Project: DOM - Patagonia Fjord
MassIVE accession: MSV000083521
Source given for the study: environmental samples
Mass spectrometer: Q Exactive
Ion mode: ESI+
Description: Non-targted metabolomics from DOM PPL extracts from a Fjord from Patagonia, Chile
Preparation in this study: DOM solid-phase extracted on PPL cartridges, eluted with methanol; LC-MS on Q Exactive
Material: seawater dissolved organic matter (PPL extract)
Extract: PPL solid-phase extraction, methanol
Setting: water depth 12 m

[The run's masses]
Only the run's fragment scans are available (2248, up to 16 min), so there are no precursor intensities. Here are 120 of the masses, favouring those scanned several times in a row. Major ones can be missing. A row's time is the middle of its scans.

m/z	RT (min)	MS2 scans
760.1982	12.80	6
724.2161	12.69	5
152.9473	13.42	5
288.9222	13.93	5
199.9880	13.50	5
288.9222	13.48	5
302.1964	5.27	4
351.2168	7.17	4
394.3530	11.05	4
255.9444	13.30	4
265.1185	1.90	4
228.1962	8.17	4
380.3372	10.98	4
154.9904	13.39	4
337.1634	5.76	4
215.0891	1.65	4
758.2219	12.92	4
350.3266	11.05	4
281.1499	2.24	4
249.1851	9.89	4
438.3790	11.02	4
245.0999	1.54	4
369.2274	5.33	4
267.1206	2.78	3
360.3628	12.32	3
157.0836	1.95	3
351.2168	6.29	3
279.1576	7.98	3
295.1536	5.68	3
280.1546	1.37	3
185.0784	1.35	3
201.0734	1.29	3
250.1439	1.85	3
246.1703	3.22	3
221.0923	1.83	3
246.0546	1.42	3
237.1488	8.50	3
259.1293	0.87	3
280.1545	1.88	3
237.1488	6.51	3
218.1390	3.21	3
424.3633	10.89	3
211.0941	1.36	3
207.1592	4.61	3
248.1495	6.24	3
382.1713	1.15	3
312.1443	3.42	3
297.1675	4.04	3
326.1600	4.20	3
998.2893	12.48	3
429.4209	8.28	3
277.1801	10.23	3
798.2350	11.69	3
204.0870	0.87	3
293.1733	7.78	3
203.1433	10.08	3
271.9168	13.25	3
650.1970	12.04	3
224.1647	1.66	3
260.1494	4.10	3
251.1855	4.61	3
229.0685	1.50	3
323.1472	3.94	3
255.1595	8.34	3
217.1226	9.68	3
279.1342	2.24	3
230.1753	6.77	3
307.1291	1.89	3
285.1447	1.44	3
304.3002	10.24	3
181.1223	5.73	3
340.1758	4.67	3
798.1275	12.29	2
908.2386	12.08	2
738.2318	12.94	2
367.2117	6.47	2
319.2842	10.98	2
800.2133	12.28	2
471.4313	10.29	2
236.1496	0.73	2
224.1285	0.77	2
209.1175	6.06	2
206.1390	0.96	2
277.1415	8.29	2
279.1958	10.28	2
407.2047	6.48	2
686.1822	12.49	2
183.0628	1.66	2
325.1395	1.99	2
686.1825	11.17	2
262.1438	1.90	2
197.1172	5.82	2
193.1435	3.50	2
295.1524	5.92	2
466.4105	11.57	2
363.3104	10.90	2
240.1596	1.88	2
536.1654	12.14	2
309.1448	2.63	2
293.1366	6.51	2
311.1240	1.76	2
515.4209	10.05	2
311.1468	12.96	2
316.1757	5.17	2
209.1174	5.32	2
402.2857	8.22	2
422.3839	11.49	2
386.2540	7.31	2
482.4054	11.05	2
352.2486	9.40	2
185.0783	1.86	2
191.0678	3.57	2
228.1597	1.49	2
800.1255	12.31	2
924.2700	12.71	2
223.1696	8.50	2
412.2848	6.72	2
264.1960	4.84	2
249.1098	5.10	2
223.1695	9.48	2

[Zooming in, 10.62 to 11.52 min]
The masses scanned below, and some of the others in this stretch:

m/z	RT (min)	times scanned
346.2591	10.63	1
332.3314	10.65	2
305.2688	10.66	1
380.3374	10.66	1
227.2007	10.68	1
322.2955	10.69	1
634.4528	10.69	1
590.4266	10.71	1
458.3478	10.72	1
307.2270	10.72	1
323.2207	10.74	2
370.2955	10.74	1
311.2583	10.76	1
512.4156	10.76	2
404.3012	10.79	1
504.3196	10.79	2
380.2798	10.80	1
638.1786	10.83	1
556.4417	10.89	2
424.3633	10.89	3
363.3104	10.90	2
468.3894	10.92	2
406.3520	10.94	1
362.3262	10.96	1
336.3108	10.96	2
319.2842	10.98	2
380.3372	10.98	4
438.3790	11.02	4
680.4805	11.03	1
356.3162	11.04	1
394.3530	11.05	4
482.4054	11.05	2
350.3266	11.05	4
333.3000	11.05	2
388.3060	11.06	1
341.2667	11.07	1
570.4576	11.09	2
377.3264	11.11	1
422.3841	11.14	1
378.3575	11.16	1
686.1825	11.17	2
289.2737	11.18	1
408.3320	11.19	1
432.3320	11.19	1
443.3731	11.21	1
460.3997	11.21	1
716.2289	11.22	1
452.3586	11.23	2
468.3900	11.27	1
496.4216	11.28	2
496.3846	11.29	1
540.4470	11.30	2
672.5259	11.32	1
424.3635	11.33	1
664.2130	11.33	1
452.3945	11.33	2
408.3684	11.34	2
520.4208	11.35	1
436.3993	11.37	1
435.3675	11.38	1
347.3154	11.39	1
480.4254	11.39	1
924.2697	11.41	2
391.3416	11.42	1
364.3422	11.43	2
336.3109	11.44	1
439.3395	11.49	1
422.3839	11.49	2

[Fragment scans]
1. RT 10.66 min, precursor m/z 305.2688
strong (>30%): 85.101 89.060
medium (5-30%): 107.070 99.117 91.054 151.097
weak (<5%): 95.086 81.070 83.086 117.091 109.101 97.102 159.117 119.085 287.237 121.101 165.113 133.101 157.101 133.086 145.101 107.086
Ion C17H37O4+, likely [M+H]+ of C17H36O4; structure open. (p = 0.93) Likely class: Organooxygen compounds.

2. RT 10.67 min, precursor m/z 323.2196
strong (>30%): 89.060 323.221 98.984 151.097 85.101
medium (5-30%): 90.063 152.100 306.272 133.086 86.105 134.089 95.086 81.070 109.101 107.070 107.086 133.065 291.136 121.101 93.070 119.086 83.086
Ion C17H32NaO4+, likely [M+Na]+ of C17H32O4; structure open. (p = 0.92) Likely class: Fatty Acyls. Another ion of the same compound would help confirm this.

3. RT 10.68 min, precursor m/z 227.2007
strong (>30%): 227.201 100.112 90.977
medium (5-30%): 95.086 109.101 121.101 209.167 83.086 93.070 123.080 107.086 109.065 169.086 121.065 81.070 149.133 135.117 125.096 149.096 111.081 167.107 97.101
Ion C14H27O2+, likely [M+H]+ of C14H26O2; structure open. (p = 0.91)

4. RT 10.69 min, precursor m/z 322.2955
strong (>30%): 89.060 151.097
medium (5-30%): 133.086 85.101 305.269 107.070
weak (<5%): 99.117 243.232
Comes out with scan 1, and together they fit one molecule, C17H36O4, as [M+H]+ there and [M+NH4]+ here. Precursor loses NH3 to 305.269. Tentatively 2-[2-(2-undecoxyethoxy)ethoxy]ethanol, CCCCCCCCCCCOCCOCCOCCO or a related isomer (C17H36O4, [M+NH4]+). (p = 0.69) Likely class: Organooxygen compounds.

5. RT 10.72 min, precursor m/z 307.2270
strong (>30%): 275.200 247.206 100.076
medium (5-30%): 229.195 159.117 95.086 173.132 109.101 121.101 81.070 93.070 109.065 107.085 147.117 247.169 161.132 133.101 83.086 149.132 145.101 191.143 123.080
Precursor loses CH4O to 275.200, C2H4O2 to 247.206. Ion C19H31O3+, likely [M+H]+ of C19H30O3; structure open. (p = 0.87)

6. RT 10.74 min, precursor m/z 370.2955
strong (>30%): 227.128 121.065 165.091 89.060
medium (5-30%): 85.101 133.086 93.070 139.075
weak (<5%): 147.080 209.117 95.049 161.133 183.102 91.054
Ion C21H40NO4+, likely [M+NH4]+ of C21H36O4; structure open. (p = 0.99). Likely class: Phenol ethers.
Chance of each structure for C21H36O4 [M+NH4]+: 0.29 CCCCCCC(C)(C)c1ccc(OCCOCCOCCO)cc1; 0.71 something else

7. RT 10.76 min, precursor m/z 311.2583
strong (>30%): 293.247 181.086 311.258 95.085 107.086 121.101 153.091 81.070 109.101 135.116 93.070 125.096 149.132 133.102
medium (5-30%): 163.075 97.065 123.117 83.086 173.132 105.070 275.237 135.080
Ion formula C19H35O3+; adduct and structure open. (p = 1.00)

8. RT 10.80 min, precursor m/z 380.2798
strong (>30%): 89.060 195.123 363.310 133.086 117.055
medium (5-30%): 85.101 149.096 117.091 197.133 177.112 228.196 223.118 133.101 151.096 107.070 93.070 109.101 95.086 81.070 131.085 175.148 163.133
Ion C22H38NO4+, likely [M+NH4]+ of C22H34O4; structure open. (p = 0.85)

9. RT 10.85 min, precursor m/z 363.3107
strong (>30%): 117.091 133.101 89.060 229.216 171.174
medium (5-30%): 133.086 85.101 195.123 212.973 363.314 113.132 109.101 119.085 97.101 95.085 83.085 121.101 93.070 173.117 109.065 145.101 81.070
Ion C20H43O5+, likely [M+H]+ of C20H42O5; structure open. (p = 0.98). Likely class: Organooxygen compounds.
Chance of each structure for C20H42O5 [M+H]+: 0.12 CCCCCCCCOCC(C)OCC(C)OCC(C)OCC(C)O; 0.04 2-[2-[2-(2-octoxypropoxy)propoxy]propoxy]propan-1-ol, CCCCCCCCOC(C)COC(C)COC(C)COC(C)CO; 0.84 something else

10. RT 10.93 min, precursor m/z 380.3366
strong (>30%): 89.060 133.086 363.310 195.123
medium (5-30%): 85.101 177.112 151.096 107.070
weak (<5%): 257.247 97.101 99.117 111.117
Appears at about the same time as scan 9, and the two masses fit one molecule, C20H42O5, as [M+H]+ there and [M+NH4]+ here. Precursor loses NH3 to 363.310. Likely 3,6,9,12-Tetraoxatetracosan-1-ol, CCCCCCCCCCCCOCCOCCOCCOCCO or a close isomer (C20H42O5, [M+NH4]+). (p = 0.83) Likely class: Organooxygen compounds.

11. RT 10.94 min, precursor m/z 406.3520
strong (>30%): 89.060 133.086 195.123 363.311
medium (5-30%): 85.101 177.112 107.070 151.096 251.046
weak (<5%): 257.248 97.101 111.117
Ion formula C22H48NO5+; adduct and structure open. (p = 0.99) Likely class: Organooxygen compounds.

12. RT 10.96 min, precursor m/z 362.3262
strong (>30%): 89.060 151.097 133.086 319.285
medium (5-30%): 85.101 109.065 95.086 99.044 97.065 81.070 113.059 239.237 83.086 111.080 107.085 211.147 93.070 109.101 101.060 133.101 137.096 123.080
Ion formula C20H44NO4+; adduct and structure open. (p = 0.98) Likely class: Organooxygen compounds.

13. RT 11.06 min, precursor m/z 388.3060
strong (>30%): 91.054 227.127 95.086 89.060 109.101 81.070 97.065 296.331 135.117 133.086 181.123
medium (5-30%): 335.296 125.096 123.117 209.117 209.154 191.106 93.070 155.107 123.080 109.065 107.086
Ion formula C21H42NO5+; adduct and structure open. (p = 0.90)

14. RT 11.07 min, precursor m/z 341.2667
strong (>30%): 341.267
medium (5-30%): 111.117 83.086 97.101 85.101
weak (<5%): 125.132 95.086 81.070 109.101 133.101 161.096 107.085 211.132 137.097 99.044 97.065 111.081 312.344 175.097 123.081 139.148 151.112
Likely Triethylene Glycol Monododecyl Ether, CCCCCCCCCCCCOCCOCCOCCO or a close isomer (C18H38O4, [M+Na]+). (p = 0.74) Likely class: Organooxygen compounds. Another ion of the same compound would help confirm this.

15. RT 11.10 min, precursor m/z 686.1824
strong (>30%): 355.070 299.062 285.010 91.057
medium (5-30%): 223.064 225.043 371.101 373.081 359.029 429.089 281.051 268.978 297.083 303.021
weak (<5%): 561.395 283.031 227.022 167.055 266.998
Likely siloxane background ion. (p = 0.95)

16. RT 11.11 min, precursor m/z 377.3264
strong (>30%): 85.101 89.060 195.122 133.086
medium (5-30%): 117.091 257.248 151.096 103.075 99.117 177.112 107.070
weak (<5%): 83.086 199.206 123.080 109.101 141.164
Ion formula C21H45O5+; adduct and structure open. (p = 1.00) Likely class: Organooxygen compounds.

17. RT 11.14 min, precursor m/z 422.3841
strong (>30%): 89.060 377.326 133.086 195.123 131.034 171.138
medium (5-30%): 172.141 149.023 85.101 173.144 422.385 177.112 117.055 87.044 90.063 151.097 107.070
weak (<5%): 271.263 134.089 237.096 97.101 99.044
Ion C23H52NO5+, likely [M+NH4]+ of C23H48O5; structure open. (p = 0.92).
Chance of each structure for C23H48O5 [M+NH4]+: 0.45 2-[2-[2-(2-pentadecoxyethoxy)ethoxy]ethoxy]ethanol, CCCCCCCCCCCCCCCOCCOCCOCCOCCO; 0.03 CCCCCCCCCCCC(C)CCOCCOCCOCCOCCO (in silico); 0.52 something else

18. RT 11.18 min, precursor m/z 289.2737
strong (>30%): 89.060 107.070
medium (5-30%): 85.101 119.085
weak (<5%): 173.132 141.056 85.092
Ion C17H37O3+, likely [M+H]+ of C17H36O3; structure open. (p = 0.96).
Chance of each structure for C17H36O3 [M+H]+: 0.39 2-(2-tridecoxyethoxy)ethanol, CCCCCCCCCCCCCOCCOCCO; 0.04 2-[2-(11-methyldodecoxy)ethoxy]ethanol, CC(C)CCCCCCCCCCOCCOCCO; 0.57 something else

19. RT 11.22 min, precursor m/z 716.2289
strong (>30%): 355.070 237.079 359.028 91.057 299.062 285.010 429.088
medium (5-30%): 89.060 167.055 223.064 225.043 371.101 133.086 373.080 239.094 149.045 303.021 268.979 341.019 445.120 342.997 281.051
Likely siloxane background ion. (p = 0.95)

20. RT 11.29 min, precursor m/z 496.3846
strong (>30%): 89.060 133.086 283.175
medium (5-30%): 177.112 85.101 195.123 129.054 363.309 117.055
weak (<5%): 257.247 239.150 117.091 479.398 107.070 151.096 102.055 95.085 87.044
Ion C25H54NO8+, likely [M+NH4]+ of C25H50O8; structure open. (p = 0.89)

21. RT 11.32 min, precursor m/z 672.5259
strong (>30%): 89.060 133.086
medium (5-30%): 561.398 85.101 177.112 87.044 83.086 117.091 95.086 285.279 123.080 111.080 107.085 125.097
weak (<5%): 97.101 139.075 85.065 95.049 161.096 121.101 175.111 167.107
Ion C34H74NO11+, likely [M+NH4]+ of C34H70O11; structure open. (p = 0.94). Likely class: Organooxygen compounds.
Chance of each structure for C34H70O11 [M+NH4]+: 0.50 CCCCCCCCCCCCCCOCCOCCOCCOCCOCCOCCOCCOCCOCCOCCO; 0.50 something else

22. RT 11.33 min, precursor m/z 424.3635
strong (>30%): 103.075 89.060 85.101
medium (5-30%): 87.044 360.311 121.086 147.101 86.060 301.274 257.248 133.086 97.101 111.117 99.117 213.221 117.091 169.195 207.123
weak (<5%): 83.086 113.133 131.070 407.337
Ion formula C22H50NO6+; adduct and structure open. (p = 1.00) Likely class: Organooxygen compounds.

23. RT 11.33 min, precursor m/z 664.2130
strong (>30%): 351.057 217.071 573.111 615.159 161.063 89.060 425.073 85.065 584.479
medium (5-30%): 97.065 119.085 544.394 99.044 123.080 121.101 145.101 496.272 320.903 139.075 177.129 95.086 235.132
Small ions: 119.085 C9H11+, 99.044 C5H7O2+, 97.065 C6H9O+, 89.060 C4H9O2+, 85.065 C5H9O+. Possible markers: 89.060 (polyethylene glycol unit). Formula: undetermined. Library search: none.

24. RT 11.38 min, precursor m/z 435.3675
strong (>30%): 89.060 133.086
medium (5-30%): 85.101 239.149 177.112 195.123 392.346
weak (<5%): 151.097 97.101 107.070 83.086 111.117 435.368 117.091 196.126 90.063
Tentatively CCCCCCCCCCCCCCOCCOCCOCCOCCOCCO or a related isomer (C24H50O6, [M+H]+). (p = 0.57) Likely class: Organooxygen compounds.

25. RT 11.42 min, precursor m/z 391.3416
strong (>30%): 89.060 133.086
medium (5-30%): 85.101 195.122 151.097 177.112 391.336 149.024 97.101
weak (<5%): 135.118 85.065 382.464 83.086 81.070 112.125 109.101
Ion formula C22H47O5+; adduct and structure open. (p = 1.00) Likely class: Organooxygen compounds. May be an in-source fragment.

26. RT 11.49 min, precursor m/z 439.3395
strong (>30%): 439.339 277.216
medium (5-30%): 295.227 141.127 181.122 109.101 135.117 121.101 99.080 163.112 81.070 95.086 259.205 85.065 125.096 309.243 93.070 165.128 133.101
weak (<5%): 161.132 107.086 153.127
Ion C24H48NaO5+, likely [M+Na]+ of C24H48O5; structure open. Another ion of the same compound would help confirm this. (p = 0.80)

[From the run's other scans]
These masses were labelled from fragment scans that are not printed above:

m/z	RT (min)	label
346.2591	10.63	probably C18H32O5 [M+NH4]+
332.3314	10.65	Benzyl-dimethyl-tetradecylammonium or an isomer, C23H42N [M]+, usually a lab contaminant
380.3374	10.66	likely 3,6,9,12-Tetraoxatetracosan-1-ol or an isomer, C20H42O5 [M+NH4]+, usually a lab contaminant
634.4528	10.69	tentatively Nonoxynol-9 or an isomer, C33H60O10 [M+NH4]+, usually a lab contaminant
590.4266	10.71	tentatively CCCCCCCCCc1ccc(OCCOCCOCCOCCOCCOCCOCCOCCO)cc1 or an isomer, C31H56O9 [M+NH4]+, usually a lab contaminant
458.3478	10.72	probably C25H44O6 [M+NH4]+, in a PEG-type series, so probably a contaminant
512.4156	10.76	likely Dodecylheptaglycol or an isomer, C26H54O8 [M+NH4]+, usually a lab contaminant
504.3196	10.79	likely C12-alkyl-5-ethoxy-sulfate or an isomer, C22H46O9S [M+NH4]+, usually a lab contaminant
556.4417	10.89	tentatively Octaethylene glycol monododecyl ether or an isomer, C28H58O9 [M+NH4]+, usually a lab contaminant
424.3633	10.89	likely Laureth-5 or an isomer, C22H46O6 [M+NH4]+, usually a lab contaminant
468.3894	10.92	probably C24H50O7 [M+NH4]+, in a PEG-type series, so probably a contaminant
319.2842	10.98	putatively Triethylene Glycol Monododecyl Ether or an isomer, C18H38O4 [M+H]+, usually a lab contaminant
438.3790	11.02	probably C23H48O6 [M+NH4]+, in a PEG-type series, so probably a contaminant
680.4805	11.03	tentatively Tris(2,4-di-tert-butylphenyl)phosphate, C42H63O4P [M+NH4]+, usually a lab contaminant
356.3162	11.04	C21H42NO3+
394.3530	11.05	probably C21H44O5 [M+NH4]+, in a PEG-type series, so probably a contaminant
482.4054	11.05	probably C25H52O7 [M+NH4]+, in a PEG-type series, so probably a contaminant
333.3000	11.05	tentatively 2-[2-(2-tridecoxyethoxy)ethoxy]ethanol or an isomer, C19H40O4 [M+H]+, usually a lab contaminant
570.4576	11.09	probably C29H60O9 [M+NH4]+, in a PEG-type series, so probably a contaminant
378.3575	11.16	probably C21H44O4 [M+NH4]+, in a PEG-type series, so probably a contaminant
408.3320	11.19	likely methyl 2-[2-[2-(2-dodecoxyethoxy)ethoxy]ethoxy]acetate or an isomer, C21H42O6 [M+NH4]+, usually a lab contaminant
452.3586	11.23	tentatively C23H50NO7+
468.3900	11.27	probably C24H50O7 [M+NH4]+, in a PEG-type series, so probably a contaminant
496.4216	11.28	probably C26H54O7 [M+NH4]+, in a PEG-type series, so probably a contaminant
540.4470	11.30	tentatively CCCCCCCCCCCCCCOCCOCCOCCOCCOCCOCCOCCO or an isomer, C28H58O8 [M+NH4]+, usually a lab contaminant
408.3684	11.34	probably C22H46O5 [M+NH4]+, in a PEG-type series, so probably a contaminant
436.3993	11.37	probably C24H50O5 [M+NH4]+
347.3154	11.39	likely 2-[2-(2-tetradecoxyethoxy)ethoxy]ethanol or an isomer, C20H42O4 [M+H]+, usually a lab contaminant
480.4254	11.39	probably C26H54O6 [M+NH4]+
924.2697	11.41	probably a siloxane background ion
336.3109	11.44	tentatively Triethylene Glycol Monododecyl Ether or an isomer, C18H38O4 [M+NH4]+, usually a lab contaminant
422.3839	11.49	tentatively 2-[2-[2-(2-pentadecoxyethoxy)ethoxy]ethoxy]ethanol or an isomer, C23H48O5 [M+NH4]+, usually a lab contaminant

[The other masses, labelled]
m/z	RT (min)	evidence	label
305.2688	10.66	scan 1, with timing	probably [M+H]+ of the molecule that gives 322.2955 (tentatively 2-[2-(2-undecoxyethoxy)ethoxy]ethanol or an isomer), usually a lab contaminant
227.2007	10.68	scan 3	probably C14H26O2 [M+H]+
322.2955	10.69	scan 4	tentatively 2-[2-(2-undecoxyethoxy)ethoxy]ethanol or an isomer, C17H36O4 [M+NH4]+, usually a lab contaminant
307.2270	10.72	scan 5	probably C19H30O3 [M+H]+
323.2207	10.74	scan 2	probably C17H32O4 [M+Na]+
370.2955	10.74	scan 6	probably C21H36O4 [M+NH4]+, in a PEG-type series, so probably a contaminant
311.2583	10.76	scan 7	C19H35O3+
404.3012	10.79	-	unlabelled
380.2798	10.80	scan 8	probably C22H34O4 [M+NH4]+
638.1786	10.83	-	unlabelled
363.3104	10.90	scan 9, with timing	probably [M+H]+ of the molecule that gives 380.3372 (likely 3,6,9,12-Tetraoxatetracosan-1-ol or an isomer), usually a lab contaminant
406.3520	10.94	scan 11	C22H48NO5+
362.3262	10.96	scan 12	C20H44NO4+
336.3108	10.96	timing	probably [M+NH4]+ of the molecule that gives 319.2842 (putatively Triethylene Glycol Monododecyl Ether or an isomer), usually a lab contaminant
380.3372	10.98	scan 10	likely 3,6,9,12-Tetraoxatetracosan-1-ol or an isomer, C20H42O5 [M+NH4]+, usually a lab contaminant
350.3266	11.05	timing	probably [M+NH4]+ of the molecule that gives 333.3000 (tentatively 2-[2-(2-tridecoxyethoxy)ethoxy]ethanol or an isomer), usually a lab contaminant
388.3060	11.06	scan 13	C21H42NO5+
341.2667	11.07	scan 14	likely Triethylene Glycol Monododecyl Ether or an isomer, C18H38O4 [M+Na]+, usually a lab contaminant
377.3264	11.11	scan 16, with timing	probably [M+H]+ of the molecule that gives 394.3530 (C21H44O5), in a PEG-type series, so probably a contaminant
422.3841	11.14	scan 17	probably C23H48O5 [M+NH4]+, in a PEG-type series, so probably a contaminant
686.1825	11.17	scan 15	probably a siloxane background ion
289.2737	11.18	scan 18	probably C17H36O3 [M+H]+
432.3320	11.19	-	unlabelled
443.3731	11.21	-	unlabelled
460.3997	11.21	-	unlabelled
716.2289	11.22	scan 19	probably a siloxane background ion
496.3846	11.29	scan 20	probably C25H50O8 [M+NH4]+
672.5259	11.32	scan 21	probably C34H70O11 [M+NH4]+, in a PEG-type series, so probably a contaminant
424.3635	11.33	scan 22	C22H50NO6+, in a PEG-type series, so probably a contaminant
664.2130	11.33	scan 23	unlabelled
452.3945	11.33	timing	probably [M+NH4]+ of the molecule that gives 435.3675 (tentatively CCCCCCCCCCCCCCOCCOCCOCCOCCOCCO or an isomer), usually a lab contaminant
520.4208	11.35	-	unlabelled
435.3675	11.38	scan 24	tentatively CCCCCCCCCCCCCCOCCOCCOCCOCCOCCO or an isomer, C24H50O6 [M+H]+, usually a lab contaminant
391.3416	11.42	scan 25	C22H47O5+
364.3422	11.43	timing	probably [M+NH4]+ of the molecule that gives 347.3154 (likely 2-[2-(2-tetradecoxyethoxy)ethoxy]ethanol or an isomer), usually a lab contaminant
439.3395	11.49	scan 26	probably C24H48O5 [M+Na]+

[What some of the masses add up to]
- At 10.69 min, 2 masses probably come from one molecule, tentatively 2-[2-(2-undecoxyethoxy)ethoxy]ethanol or an isomer (C17H36O4), usually a lab contaminant: 322.2955 [M+NH4]+ and 305.2688 [M+H]+.
- At 10.98 min, 2 masses probably come from one molecule, putatively Triethylene Glycol Monododecyl Ether or an isomer (C18H38O4), usually a lab contaminant: 319.2842 [M+H]+ and 336.3108 [M+NH4]+.
- At 10.98 min, 2 masses probably come from one molecule, likely 3,6,9,12-Tetraoxatetracosan-1-ol or an isomer (C20H42O5), usually a lab contaminant: 380.3372 [M+NH4]+ and 363.3104 [M+H]+.
- At 11.05 min, 2 masses probably come from one molecule, C21H44O5, in a PEG-type series, so probably a contaminant: 394.3530 [M+NH4]+ and 377.3264 [M+H]+.
- At 11.05 min, 2 masses probably come from one molecule, tentatively 2-[2-(2-tridecoxyethoxy)ethoxy]ethanol or an isomer (C19H40O4), usually a lab contaminant: 333.3000 [M+H]+ and 350.3266 [M+NH4]+.
- At 11.38 min, 2 masses probably come from one molecule, tentatively CCCCCCCCCCCCCCOCCOCCOCCOCCOCCO or an isomer (C24H50O6), usually a lab contaminant: 435.3675 [M+H]+ and 452.3945 [M+NH4]+.
- At 11.39 min, 2 masses probably come from one molecule, likely 2-[2-(2-tetradecoxyethoxy)ethoxy]ethanol or an isomer (C20H42O4), usually a lab contaminant: 347.3154 [M+H]+ and 364.3422 [M+NH4]+.